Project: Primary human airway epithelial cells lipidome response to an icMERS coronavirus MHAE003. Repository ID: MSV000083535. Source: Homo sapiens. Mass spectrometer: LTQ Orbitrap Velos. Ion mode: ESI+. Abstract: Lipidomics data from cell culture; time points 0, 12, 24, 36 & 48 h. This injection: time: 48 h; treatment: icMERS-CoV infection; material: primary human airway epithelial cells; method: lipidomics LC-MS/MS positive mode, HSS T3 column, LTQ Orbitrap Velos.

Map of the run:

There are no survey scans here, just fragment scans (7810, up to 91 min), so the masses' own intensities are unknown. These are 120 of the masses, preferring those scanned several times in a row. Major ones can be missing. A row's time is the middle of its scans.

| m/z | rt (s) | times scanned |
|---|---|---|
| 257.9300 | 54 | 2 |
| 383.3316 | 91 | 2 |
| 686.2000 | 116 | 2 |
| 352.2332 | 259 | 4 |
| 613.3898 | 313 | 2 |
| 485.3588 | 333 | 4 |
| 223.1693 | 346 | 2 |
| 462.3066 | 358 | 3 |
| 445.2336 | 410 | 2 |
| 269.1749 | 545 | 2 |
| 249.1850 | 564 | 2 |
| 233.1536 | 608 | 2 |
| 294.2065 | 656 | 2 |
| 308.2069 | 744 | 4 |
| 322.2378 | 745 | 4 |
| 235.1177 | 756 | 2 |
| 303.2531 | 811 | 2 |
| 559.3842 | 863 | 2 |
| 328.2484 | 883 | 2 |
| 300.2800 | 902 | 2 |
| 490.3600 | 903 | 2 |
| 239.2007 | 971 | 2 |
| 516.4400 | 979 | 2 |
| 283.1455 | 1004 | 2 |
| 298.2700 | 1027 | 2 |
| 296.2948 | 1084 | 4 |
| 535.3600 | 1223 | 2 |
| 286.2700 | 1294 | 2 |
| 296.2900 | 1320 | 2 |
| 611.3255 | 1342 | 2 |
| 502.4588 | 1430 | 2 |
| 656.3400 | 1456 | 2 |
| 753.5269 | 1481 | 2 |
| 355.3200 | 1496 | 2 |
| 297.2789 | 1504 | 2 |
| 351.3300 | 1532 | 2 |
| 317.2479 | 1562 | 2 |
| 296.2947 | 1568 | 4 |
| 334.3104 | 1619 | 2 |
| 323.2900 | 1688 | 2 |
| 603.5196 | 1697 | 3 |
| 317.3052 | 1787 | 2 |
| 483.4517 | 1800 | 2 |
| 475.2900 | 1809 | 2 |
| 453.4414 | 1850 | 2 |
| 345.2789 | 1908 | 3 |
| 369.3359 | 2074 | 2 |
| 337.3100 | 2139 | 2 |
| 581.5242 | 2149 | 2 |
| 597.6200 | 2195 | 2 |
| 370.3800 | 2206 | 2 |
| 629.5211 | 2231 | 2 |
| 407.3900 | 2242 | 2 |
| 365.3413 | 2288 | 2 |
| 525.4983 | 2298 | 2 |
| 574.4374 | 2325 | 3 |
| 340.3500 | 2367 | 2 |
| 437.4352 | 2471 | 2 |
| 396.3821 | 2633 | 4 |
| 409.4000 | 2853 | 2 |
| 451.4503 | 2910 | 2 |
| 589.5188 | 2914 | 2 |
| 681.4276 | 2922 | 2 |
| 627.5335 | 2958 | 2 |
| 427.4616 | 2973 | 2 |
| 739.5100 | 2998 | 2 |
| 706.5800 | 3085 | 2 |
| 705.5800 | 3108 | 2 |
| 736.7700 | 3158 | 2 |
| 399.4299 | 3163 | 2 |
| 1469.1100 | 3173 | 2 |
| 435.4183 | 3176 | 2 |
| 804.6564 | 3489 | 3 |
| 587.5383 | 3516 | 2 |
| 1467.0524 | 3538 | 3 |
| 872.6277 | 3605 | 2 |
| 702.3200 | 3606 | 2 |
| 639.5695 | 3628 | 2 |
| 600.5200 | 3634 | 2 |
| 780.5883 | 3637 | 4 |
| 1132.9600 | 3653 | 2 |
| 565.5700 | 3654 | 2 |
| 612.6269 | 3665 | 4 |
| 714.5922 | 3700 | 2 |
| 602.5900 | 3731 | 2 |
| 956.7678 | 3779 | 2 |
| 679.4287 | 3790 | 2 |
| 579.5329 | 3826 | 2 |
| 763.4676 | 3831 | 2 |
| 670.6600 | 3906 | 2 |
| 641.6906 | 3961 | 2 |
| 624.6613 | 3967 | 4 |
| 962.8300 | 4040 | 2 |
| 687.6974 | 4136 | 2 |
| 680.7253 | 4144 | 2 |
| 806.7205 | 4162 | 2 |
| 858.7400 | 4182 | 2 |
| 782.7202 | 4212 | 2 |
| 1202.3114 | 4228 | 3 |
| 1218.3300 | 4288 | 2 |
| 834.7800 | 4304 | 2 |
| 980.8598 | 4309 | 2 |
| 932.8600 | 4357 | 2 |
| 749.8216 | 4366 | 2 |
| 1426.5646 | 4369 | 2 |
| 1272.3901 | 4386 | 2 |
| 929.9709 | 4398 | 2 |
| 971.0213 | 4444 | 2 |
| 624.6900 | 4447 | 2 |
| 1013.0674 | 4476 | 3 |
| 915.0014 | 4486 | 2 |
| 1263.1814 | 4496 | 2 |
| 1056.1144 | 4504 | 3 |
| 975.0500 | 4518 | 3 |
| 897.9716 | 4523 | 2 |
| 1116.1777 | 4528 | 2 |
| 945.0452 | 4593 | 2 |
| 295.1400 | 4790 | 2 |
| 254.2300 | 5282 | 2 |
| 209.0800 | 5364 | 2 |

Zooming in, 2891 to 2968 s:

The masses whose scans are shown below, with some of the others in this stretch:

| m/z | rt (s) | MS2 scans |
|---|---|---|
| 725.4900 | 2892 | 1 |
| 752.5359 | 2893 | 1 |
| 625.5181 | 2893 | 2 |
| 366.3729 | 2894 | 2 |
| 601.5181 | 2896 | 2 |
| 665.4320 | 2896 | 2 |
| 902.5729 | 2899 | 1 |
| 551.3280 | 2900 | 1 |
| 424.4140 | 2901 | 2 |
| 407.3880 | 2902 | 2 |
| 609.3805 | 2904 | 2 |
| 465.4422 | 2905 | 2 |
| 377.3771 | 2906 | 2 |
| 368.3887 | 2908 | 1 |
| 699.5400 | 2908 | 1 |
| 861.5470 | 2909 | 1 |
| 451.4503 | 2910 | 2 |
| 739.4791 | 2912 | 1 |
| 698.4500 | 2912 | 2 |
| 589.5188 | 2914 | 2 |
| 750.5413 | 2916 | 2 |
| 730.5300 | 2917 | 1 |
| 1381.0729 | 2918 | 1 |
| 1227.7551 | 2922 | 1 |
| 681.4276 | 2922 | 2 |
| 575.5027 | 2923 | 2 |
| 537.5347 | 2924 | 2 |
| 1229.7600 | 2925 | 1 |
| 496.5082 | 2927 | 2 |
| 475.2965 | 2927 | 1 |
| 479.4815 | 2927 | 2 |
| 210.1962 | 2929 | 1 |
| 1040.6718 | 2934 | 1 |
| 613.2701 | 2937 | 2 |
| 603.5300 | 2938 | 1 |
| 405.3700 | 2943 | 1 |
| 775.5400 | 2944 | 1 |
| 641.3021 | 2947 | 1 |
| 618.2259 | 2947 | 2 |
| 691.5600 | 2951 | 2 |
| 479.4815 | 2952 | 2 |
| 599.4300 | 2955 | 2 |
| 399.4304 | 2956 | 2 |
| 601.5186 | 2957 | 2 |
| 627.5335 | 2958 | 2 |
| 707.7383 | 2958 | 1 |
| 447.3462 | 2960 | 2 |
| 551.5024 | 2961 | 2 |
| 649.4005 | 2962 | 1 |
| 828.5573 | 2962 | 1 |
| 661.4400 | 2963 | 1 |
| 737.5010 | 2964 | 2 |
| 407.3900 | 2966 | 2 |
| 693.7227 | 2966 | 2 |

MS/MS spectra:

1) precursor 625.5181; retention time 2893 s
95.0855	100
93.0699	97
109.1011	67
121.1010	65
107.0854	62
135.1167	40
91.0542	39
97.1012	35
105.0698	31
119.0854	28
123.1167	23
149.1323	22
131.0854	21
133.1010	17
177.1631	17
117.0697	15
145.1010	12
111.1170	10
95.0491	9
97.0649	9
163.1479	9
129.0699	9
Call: C41H69O4+; most likely C41H70O5 as [M+H-H2O]+. No structure assigned. Likely class: Glycerolipids.
Peaks:
177.1631 = C13H21+
163.1479 = C12H19+
149.1323 = C11H17+
145.1010 = C11H13+
135.1167 = C10H15+
133.1010 = C10H13+
131.0854 = C10H11+
129.0699 = C10H9+
123.1167 = C9H15+
121.1010 = C9H13+
119.0854 = C9H11+
117.0697 = C9H9+
111.1170 = C8H15+
109.1011 = C8H13+
107.0854 = C8H11+
105.0698 = C8H9+
97.1012 = C7H13+
97.0649 = C6H9O+
95.0855 = C7H11+
95.0491 = C6H7O+
93.0699 = C7H9+
91.0542 = C7H7+

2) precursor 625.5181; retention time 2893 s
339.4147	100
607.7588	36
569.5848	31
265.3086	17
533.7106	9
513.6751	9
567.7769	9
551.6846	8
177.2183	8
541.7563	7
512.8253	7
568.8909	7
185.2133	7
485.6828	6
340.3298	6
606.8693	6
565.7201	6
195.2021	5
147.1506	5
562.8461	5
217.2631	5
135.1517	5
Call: The ion is C41H69O4+. A better scan would help confirm this.

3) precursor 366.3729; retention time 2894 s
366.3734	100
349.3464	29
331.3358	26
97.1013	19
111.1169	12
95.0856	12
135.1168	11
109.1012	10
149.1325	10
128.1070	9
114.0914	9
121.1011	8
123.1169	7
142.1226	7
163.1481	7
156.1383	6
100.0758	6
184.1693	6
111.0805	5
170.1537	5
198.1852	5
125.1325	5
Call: C24H48NO+; most likely C24H47NO as [M+H]+. No structure assigned. Likely class: Fatty Acyls.
Peaks:
366.3734 = precursor
349.3464 = C24H45O+
331.3358 = C24H43+
198.1852 = C12H24NO+
184.1693 = C11H22NO+
170.1537 = C10H20NO+
163.1481 = C12H19+
156.1383 = C9H18NO+
149.1325 = C11H17+
142.1226 = C8H16NO+
135.1168 = C10H15+
128.1070 = C7H14NO+
125.1325 = C9H17+
123.1169 = C9H15+
121.1011 = C9H13+
114.0914 = C6H12NO+
111.1169 = C8H15+
111.0805 = C7H11O+
109.1012 = C8H13+
100.0758 = C5H10NO+
97.1013 = C7H13+
95.0856 = C7H11+

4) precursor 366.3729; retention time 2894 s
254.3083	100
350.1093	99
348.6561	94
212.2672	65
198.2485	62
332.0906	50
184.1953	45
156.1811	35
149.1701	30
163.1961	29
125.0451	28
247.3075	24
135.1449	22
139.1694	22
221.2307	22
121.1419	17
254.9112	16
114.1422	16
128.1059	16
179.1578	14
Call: The ion is C24H48NO+. A better scan would help confirm this. Much of the strong signal is not assigned to this ion.

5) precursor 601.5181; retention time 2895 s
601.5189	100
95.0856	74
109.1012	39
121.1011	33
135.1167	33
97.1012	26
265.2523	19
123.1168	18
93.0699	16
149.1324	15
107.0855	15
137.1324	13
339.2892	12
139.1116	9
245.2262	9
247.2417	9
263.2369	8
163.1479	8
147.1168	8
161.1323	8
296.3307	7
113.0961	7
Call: C39H69O4+; most likely C39H70O5 as [M+H-H2O]+. No structure assigned.
Peaks:
601.5189 = precursor
339.2892 = C21H39O3+
265.2523 = C18H33O+
263.2369 = C18H31O+
247.2417 = C18H31+
245.2262 = C18H29+
163.1479 = C12H19+
161.1323 = C12H17+
149.1324 = C11H17+
147.1168 = C11H15+
139.1116 = C9H15O+
137.1324 = C10H17+
135.1167 = C10H15+
123.1168 = C9H15+
121.1011 = C9H13+
113.0961 = C7H13O+
109.1012 = C8H13+
107.0855 = C8H11+
97.1012 = C7H13+
95.0856 = C7H11+
93.0699 = C7H9+

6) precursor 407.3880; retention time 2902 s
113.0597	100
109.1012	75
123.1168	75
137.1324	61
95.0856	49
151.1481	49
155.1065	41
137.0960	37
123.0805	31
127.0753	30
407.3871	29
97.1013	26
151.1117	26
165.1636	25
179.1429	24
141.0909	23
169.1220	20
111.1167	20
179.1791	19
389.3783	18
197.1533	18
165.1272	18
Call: The ion is C27H51O2+.
Peaks:
407.3871 = precursor
389.3783 = C27H49O+
197.1533 = C12H21O2+
179.1791 = C13H23+
179.1429 = C12H19O+
169.1220 = C10H17O2+
165.1636 = C12H21+
165.1272 = C11H17O+
155.1065 = C9H15O2+
151.1481 = C11H19+
151.1117 = C10H15O+
141.0909 = C8H13O2+
137.1324 = C10H17+
137.0960 = C9H13O+
127.0753 = C7H11O2+
123.1168 = C9H15+
123.0805 = C8H11O+
113.0597 = C6H9O2+
111.1167 = C8H15+
109.1012 = C8H13+
97.1013 = C7H13+
95.0856 = C7H11+

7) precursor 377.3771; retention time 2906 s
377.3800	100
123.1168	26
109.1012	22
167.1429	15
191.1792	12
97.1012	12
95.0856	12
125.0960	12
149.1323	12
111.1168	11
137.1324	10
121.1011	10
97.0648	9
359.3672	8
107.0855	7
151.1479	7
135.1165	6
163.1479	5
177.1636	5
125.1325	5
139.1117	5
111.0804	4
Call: Ion formula probably C26H49O+.
Peaks:
377.3800 = precursor
359.3672 = C26H47+
191.1792 = C14H23+
177.1636 = C13H21+
167.1429 = C11H19O+
163.1479 = C12H19+
151.1479 = C11H19+
149.1323 = C11H17+
139.1117 = C9H15O+
137.1324 = C10H17+
135.1165 = C10H15+
125.1325 = C9H17+
125.0960 = C8H13O+
123.1168 = C9H15+
121.1011 = C9H13+
111.1168 = C8H15+
111.0804 = C7H11O+
109.1012 = C8H13+
107.0855 = C8H11+
97.1012 = C7H13+
97.0648 = C6H9O+
95.0856 = C7H11+

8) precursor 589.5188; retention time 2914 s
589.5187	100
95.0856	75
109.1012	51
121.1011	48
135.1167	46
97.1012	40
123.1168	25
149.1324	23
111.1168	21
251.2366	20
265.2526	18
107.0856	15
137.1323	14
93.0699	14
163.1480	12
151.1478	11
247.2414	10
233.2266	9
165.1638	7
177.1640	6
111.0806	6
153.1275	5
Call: C38H69O4+; most likely C38H70O5 as [M+H-H2O]+. No structure assigned. Likely class: Glycerolipids.
Peaks:
589.5187 = precursor
265.2526 = C18H33O+
251.2366 = C17H31O+
247.2414 = C18H31+
233.2266 = C17H29+
177.1640 = C13H21+
165.1638 = C12H21+
163.1480 = C12H19+
153.1275 = C10H17O+
151.1478 = C11H19+
149.1324 = C11H17+
137.1323 = C10H17+
135.1167 = C10H15+
123.1168 = C9H15+
121.1011 = C9H13+
111.1168 = C8H15+
111.0806 = C7H11O+
109.1012 = C8H13+
107.0856 = C8H11+
97.1012 = C7H13+
95.0856 = C7H11+
93.0699 = C7H9+

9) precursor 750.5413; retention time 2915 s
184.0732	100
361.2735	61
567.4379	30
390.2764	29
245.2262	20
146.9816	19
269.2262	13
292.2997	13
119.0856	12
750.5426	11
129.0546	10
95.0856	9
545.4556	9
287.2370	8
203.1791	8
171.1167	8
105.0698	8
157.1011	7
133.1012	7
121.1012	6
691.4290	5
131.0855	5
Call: The ion is C43H77NO7P+. Likely class: Glycerophospholipids.
Peaks:
750.5426 = precursor
545.4556 = C35H61O4+
361.2735 = C23H37O3+
292.2997 = C20H38N+
287.2370 = C20H31O+
269.2262 = C20H29+
245.2262 = C18H29+
203.1791 = C15H23+
184.0732 = C5H15NO4P+
171.1167 = C13H15+
157.1011 = C12H13+
133.1012 = C10H13+
131.0855 = C10H11+
129.0546 = C6H9O3+
121.1012 = C9H13+
119.0856 = C9H11+
105.0698 = C8H9+
95.0856 = C7H11+

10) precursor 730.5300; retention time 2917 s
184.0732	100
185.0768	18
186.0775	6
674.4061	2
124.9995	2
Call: C40H77NO8P+; most likely C40H76NO8P as [M+H]+. No structure assigned. Likely class: Glycerophospholipids.
Peaks:
184.0732 = C5H15NO4P+

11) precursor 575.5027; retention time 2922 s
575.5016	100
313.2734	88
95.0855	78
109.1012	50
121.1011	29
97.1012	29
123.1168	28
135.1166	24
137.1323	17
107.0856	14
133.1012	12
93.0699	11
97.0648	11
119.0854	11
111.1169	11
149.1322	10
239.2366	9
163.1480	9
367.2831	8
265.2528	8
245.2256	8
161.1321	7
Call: C37H67O4+; most likely C37H68O5 as [M+H-H2O]+. No structure assigned. Likely class: Glycerolipids.
Peaks:
575.5016 = precursor
367.2831 = C22H39O4+
313.2734 = C19H37O3+
265.2528 = C18H33O+
245.2256 = C18H29+
239.2366 = C16H31O+
163.1480 = C12H19+
161.1321 = C12H17+
149.1322 = C11H17+
137.1323 = C10H17+
135.1166 = C10H15+
133.1012 = C10H13+
123.1168 = C9H15+
121.1011 = C9H13+
119.0854 = C9H11+
111.1169 = C8H15+
109.1012 = C8H13+
107.0856 = C8H11+
97.1012 = C7H13+
97.0648 = C6H9O+
95.0855 = C7H11+
93.0699 = C7H9+

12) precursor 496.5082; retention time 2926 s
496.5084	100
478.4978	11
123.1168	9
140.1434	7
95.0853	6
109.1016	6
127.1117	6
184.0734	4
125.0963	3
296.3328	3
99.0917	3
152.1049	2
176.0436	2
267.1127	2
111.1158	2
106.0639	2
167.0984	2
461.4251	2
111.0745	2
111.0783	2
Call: Formula C32H65NO2 ([M+H]+), rings plus double bonds: 1. No structure assigned.
Peaks:
496.5084 = precursor
478.4978 = C32H64NO+
296.3328 = C20H42N+
140.1434 = C9H18N+
127.1117 = C8H15O+
125.0963 = C8H13O+
123.1168 = C9H15+
111.1158 = C8H15+
109.1016 = C8H13+
95.0853 = C7H11+

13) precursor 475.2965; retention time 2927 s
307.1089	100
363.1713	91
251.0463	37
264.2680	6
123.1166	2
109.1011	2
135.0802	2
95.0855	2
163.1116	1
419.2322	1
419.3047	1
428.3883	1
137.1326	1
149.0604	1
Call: C28H44O4P+; most likely C28H43O4P as [M+H]+. No structure assigned. Likely class: Organic phosphoric acids and derivatives.
Peaks:
363.1713 = C20H28O4P+
307.1089 = C16H20O4P+
251.0463 = C12H12O4P+
Structure candidates for C28H43O4P [M+H]+, most likely first:
35% bis(2,4-ditert-butylphenyl) hydrogen phosphate, CC(C)(C)c1ccc(OP(=O)(O)Oc2ccc(C(C)(C)C)cc2C(C)(C)C)c(C(C)(C)C)c1
65% not listed

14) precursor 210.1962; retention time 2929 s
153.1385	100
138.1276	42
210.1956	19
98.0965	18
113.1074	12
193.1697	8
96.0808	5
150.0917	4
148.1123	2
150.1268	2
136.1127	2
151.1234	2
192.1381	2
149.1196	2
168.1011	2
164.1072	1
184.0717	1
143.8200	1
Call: C12H24N3+; most likely C12H23N3 as [M+H]+. No structure assigned.
Peaks:
210.1956 = precursor
193.1697 = C12H21N2+
153.1385 = C9H17N2+
138.1276 = C9H16N+
113.1074 = C6H13N2+
98.0965 = C6H12N+
96.0808 = C6H10N+

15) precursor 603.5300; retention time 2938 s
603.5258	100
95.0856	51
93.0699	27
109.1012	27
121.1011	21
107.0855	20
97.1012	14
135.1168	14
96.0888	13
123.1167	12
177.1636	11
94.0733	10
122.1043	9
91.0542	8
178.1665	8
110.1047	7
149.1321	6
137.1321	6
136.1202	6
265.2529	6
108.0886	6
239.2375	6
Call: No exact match. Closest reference: DG 34:1 ([M+H-H2O]+ 577.5190), shifted by +26.0157 (+C2H2). Ion formula C39H71O4+. The link is tentative.
Peaks:
265.2529 = C18H33O+
239.2375 = C16H31O+
177.1636 = C13H21+
149.1321 = C11H17+
137.1321 = C10H17+
135.1168 = C10H15+
123.1167 = C9H15+
121.1011 = C9H13+
109.1012 = C8H13+
107.0855 = C8H11+
97.1012 = C7H13+
95.0856 = C7H11+
93.0699 = C7H9+

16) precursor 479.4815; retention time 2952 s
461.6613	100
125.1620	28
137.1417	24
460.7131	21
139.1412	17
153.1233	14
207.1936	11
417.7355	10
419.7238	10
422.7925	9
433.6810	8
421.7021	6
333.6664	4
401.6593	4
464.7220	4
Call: Ion formula probably C32H63O2+. A better scan would help confirm this. Much of the strong signal is not assigned to this ion.

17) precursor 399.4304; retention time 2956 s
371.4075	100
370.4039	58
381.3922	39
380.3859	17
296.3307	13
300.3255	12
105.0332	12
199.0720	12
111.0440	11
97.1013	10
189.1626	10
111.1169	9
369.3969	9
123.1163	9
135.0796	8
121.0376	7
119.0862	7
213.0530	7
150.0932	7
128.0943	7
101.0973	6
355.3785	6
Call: Fragments with one fitting formula: 123.1163 C9H15+, 119.0862 C9H11+, 111.1169 C8H15+, 101.0973 C6H13O+, 97.1013 C7H13+.

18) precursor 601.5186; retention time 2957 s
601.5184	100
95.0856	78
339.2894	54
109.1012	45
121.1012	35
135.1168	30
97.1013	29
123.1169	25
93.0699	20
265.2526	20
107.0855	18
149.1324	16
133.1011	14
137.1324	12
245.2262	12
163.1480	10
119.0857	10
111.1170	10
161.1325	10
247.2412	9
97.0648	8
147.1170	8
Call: C39H69O4+; most likely C39H70O5 as [M+H-H2O]+. No structure assigned.
Peaks:
601.5184 = precursor
339.2894 = C21H39O3+
265.2526 = C18H33O+
247.2412 = C18H31+
245.2262 = C18H29+
163.1480 = C12H19+
161.1325 = C12H17+
149.1324 = C11H17+
147.1170 = C11H15+
137.1324 = C10H17+
135.1168 = C10H15+
133.1011 = C10H13+
123.1169 = C9H15+
121.1012 = C9H13+
119.0857 = C9H11+
111.1170 = C8H15+
109.1012 = C8H13+
107.0855 = C8H11+
97.1013 = C7H13+
97.0648 = C6H9O+
95.0856 = C7H11+
93.0699 = C7H9+

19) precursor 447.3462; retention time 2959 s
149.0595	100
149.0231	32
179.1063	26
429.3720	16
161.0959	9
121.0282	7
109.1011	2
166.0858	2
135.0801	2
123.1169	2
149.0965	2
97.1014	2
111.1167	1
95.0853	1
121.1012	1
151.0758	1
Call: Ion formula probably C28H47O4+.
Peaks:
179.1063 = C11H15O2+
161.0959 = C11H13O+
149.0595 = C9H9O2+
149.0231 = C8H5O3+
121.0282 = C7H5O2+

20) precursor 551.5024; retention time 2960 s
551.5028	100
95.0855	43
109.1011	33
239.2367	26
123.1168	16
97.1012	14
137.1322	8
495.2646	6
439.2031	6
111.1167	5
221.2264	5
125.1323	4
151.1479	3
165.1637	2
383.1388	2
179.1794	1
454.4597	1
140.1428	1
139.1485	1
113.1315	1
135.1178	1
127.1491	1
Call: The ion is C35H67O4+. Likely class: Glycerolipids.
Peaks:
551.5028 = precursor
239.2367 = C16H31O+
221.2264 = C16H29+
165.1637 = C12H21+
151.1479 = C11H19+
137.1322 = C10H17+
125.1323 = C9H17+
123.1168 = C9H15+
111.1167 = C8H15+
109.1011 = C8H13+
97.1012 = C7H13+
95.0855 = C7H11+

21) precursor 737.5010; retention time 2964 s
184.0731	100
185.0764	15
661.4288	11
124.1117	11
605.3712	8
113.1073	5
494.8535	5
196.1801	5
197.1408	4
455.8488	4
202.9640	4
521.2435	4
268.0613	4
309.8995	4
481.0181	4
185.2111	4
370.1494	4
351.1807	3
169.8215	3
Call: Fragments with one fitting formula: 124.1117 C8H14N+, 113.1073 C6H13N2+.

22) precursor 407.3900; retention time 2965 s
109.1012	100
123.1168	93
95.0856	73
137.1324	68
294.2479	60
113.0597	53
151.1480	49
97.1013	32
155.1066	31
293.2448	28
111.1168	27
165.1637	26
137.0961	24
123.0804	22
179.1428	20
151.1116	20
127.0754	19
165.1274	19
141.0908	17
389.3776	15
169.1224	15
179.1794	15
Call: C27H51O2+; most likely C27H50O2 as [M+H]+. No structure assigned.
Peaks:
389.3776 = C27H49O+
179.1794 = C13H23+
179.1428 = C12H19O+
169.1224 = C10H17O2+
165.1637 = C12H21+
165.1274 = C11H17O+
155.1066 = C9H15O2+
151.1480 = C11H19+
151.1116 = C10H15O+
141.0908 = C8H13O2+
137.1324 = C10H17+
137.0961 = C9H13O+
127.0754 = C7H11O2+
123.1168 = C9H15+
123.0804 = C8H11O+
113.0597 = C6H9O2+
111.1168 = C8H15+
109.1012 = C8H13+
97.1013 = C7H13+
95.0856 = C7H11+
Structure candidates for C27H50O2 [M+H]+, most likely first:
7% CCCCCCCCCCCCCCCCCCCCCCC1=CC(C)OC1=O (in silico)
93% not listed

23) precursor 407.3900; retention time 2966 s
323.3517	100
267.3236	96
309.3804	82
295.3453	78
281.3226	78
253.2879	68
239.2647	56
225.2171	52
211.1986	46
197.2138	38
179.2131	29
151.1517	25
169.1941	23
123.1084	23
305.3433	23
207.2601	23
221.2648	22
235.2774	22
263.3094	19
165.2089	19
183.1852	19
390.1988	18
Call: The ion is C27H51O2+. A better scan would help confirm this. Much of the strong signal is not assigned to this ion.

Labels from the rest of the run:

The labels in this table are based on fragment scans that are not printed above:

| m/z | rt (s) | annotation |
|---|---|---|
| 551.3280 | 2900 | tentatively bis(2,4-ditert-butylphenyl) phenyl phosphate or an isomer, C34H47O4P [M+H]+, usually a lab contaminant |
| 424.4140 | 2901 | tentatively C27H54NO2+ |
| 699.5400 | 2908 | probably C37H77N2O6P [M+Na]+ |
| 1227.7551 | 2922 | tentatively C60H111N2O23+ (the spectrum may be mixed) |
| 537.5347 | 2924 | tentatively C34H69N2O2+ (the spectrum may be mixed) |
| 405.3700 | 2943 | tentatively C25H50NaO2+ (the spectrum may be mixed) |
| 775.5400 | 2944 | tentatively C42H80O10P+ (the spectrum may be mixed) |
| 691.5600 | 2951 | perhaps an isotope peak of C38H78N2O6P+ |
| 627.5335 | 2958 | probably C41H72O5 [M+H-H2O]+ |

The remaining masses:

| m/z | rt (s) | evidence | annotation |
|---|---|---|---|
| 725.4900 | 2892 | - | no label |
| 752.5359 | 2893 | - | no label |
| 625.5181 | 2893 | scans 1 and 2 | probably C41H70O5 [M+H-H2O]+ |
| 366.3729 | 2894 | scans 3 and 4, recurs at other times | probably C24H47NO [M+H]+ (perhaps background, or a peak's tail) |
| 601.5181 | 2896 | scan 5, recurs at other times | probably C39H70O5 [M+H-H2O]+ (perhaps background, or a peak's tail) |
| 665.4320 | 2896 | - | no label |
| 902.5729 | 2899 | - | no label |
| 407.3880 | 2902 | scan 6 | C27H51O2+ |
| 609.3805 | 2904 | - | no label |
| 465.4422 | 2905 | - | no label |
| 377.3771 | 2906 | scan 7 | tentatively C26H49O+ |
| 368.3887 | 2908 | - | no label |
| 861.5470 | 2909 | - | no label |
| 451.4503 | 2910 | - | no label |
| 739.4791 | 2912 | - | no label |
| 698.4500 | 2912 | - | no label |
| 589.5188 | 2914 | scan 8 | probably C38H70O5 [M+H-H2O]+ |
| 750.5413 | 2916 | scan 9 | C43H77NO7P+ |
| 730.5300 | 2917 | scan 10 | probably C40H76NO8P [M+H]+ |
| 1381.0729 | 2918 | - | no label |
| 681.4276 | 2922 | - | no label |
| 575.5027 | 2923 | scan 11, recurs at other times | probably C37H68O5 [M+H-H2O]+ (perhaps background, or a peak's tail) |
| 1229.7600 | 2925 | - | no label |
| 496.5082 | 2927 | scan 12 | probably C32H65NO2 [M+H]+ |
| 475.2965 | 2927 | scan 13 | probably C28H43O4P [M+H]+ |
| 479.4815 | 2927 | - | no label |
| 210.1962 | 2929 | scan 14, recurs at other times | probably C12H23N3 [M+H]+ (perhaps background, or a peak's tail) |
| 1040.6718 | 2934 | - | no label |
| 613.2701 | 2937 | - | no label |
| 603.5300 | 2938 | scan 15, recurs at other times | C39H71O4+ (perhaps background, or a peak's tail) |
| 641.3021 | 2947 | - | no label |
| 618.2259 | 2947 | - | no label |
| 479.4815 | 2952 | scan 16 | tentatively C32H63O2+ (the spectrum may be mixed) |
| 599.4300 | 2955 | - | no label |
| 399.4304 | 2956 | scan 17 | no label |
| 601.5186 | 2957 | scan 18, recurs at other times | probably C39H70O5 [M+H-H2O]+ (perhaps background, or a peak's tail) |
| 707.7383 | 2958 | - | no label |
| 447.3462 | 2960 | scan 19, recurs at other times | tentatively C28H47O4+ (perhaps background, or a peak's tail) |
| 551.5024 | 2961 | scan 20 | C35H67O4+ |
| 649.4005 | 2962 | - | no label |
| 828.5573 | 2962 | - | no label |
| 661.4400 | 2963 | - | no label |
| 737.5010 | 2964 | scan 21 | no label |
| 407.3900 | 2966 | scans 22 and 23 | probably C27H50O2 [M+H]+ |
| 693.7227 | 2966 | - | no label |